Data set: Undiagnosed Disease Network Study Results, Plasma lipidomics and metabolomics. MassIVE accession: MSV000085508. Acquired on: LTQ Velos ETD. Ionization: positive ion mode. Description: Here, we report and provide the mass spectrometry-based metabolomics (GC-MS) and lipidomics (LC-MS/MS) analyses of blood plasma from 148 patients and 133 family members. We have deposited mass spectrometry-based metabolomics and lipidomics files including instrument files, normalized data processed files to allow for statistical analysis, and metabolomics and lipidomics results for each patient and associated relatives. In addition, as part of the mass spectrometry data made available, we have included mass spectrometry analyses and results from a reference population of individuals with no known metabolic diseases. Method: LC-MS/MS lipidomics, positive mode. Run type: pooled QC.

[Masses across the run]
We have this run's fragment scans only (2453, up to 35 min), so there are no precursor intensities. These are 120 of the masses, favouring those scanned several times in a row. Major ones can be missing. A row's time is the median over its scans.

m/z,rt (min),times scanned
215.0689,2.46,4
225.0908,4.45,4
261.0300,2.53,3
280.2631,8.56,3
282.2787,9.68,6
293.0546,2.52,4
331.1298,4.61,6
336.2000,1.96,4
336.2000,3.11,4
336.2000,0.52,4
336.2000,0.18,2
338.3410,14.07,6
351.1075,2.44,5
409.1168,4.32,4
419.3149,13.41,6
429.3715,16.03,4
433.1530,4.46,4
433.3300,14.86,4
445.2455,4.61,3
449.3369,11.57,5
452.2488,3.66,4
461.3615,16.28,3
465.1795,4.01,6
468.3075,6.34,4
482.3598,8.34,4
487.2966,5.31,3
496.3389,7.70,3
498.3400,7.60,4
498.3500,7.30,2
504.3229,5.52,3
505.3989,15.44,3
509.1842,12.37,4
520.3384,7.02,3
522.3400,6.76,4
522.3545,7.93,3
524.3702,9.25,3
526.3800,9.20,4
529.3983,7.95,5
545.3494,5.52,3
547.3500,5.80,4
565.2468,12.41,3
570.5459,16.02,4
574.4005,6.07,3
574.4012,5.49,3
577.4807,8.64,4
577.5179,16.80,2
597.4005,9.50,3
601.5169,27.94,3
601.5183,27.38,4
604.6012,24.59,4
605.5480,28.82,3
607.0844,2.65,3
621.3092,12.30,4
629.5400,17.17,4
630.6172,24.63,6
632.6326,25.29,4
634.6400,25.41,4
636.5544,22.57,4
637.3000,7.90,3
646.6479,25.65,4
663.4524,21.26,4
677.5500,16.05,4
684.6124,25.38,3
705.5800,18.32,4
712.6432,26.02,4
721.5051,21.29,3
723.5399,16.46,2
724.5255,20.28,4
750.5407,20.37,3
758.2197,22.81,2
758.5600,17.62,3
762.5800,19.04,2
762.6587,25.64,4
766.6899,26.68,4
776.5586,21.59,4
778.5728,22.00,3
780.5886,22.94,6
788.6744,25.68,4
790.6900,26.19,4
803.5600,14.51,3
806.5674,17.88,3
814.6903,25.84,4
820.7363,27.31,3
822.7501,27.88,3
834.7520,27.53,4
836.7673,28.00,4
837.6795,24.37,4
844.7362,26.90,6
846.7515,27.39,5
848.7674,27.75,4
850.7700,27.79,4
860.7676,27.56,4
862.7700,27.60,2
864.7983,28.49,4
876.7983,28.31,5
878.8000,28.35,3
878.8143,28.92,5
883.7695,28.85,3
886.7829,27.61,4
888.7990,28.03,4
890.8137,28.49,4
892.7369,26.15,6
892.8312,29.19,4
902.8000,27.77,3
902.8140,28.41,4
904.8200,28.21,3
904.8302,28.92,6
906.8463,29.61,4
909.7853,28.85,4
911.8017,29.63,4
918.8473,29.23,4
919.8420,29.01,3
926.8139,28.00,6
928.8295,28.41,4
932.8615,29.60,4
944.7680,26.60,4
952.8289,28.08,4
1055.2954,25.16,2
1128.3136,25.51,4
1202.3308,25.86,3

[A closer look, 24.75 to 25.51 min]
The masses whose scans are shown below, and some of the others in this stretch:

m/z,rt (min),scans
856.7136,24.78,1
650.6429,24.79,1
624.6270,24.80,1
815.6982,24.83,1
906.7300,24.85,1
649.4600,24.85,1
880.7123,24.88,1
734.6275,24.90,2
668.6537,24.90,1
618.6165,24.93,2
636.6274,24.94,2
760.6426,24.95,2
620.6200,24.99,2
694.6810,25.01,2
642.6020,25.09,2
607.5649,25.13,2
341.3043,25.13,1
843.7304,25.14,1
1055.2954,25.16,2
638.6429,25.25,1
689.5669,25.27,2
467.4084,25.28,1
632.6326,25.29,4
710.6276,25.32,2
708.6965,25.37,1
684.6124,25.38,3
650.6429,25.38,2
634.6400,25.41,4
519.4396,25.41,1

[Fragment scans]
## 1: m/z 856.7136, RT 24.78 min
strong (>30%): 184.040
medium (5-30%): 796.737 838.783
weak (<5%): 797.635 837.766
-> Ion C50H99NO7P+, likely [M+H]+ of C50H98NO7P; structure open. A better scan would help confirm this. Confidence 0.92.

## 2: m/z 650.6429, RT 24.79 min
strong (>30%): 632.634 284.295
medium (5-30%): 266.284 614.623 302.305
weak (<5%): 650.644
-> Tentatively the lipid Cer 42:1;O2 (C42H83NO3, [M+H]+). Confidence 0.67.

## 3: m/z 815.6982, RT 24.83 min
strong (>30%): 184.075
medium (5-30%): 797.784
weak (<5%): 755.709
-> SM 42:1;O2, C47H95N2O6P, [M+H]+; sphingomyelin by its class-specific fragments. Sum composition; the individual chains are not resolved.

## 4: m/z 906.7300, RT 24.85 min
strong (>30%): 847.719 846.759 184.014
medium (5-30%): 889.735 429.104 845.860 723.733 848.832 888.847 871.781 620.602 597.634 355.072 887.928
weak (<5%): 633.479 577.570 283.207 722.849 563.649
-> Likely the lipid PC O-46:5 (C54H100NO7P, [M+H]+). A better scan would help confirm this. Confidence 0.71.

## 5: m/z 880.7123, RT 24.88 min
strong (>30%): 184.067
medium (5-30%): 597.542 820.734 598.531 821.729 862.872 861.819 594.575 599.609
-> Ion formula probably C52H99NO7P+.

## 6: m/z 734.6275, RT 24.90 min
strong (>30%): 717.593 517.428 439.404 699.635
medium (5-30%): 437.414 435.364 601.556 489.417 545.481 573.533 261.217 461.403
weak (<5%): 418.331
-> Ion formula probably C45H84NO6+. A better scan would help confirm this.

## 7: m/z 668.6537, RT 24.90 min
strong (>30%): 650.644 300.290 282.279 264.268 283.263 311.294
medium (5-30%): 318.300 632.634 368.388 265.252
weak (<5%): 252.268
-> Likely the lipid Cer 42:0;O3 (C42H85NO4, [M+H]+). Confidence 0.75.

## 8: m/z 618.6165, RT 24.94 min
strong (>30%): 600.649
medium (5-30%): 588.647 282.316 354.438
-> Likely inorganic or metal-containing ion. Confidence 0.80.

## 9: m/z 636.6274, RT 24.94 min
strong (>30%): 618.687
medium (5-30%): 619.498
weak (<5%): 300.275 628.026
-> Ion formula probably C41H82NO3+. Much of the strong signal is not assigned to this ion.

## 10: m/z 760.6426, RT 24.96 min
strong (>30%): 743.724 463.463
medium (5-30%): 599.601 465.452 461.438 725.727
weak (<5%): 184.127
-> The ion is C47H86NO6+. A better scan would help confirm this. Much of the strong signal is not assigned to this ion.

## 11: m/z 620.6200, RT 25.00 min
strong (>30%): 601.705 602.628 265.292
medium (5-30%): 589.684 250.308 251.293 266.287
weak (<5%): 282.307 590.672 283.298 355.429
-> Likely inorganic or metal-containing ion. A better scan would help confirm this. Confidence 0.78.

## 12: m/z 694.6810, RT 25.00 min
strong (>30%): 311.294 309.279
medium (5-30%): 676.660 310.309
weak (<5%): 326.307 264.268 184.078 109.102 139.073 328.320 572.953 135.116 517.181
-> Candidate ion formulas, none certain: C43H88N3O3+ 0.42.

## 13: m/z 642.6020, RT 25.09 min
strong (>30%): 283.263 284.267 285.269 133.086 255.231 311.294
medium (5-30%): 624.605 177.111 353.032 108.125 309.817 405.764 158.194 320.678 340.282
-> Ion formula probably C39H80NO5+.

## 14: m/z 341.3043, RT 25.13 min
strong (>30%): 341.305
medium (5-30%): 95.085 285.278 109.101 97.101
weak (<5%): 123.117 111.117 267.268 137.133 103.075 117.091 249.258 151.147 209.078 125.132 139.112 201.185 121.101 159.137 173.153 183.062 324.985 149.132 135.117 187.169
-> The ion is C21H41O3+. Confidence 1.00.

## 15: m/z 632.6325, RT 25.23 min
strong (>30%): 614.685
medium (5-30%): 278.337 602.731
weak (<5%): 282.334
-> Likely inorganic or metal-containing ion. Confidence 0.80.

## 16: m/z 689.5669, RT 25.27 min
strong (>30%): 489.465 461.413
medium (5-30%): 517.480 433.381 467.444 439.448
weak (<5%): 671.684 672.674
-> Ion formula probably C41H78NaO6+.

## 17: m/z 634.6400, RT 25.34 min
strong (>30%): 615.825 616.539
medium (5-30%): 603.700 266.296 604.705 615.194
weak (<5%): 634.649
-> Ion formula probably C42H82NO2+. The selected precursor is its M+2 isotope peak.

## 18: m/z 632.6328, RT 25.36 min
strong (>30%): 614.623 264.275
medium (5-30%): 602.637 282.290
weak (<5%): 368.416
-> Tentatively the lipid Cer 42:1;O2 (C42H83NO3, [M+H-H2O]+). A better scan would help confirm this. Confidence 0.57.

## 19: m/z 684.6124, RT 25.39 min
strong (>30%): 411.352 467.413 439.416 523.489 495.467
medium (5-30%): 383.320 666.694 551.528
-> The ion is C41H82NO6+.

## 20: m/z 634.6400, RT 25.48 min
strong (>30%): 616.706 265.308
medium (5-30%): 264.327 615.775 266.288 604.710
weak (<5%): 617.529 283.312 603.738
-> Likely inorganic or metal-containing ion. Confidence 0.80.

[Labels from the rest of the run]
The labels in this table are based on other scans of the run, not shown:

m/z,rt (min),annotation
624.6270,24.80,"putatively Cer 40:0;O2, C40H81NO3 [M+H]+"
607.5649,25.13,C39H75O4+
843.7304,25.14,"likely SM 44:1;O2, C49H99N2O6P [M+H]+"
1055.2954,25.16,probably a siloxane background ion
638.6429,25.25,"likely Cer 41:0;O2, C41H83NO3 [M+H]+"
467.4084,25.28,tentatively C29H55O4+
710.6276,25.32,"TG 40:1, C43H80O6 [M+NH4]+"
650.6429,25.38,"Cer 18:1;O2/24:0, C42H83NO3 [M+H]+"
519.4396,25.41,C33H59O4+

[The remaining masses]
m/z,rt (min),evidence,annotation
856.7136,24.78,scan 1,probably C50H98NO7P [M+H]+
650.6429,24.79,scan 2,"tentatively Cer 42:1;O2, C42H83NO3 [M+H]+"
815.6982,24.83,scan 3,"SM 42:1;O2, C47H95N2O6P [M+H]+"
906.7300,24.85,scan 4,"likely PC O-46:5, C54H100NO7P [M+H]+"
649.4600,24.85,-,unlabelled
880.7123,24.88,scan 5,tentatively C52H99NO7P+
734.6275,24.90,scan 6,tentatively C45H84NO6+
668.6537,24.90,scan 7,"likely Cer 42:0;O3, C42H85NO4 [M+H]+"
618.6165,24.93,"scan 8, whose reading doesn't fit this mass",unlabelled
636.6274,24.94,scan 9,tentatively C41H82NO3+ (the spectrum may be mixed)
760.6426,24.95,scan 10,probably C47H86NO6+ (the spectrum may be mixed)
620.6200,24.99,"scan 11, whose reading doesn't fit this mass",unlabelled
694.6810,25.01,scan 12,unlabelled
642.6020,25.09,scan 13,tentatively C39H80NO5+
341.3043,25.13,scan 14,C21H41O3+
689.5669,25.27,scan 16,tentatively C41H78NaO6+
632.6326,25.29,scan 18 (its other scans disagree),"tentatively Cer 42:1;O2, C42H83NO3 [M+H-H2O]+"
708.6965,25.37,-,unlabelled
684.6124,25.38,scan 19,probably C41H82NO6+
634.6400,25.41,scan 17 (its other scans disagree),perhaps an isotope peak of C42H82NO2+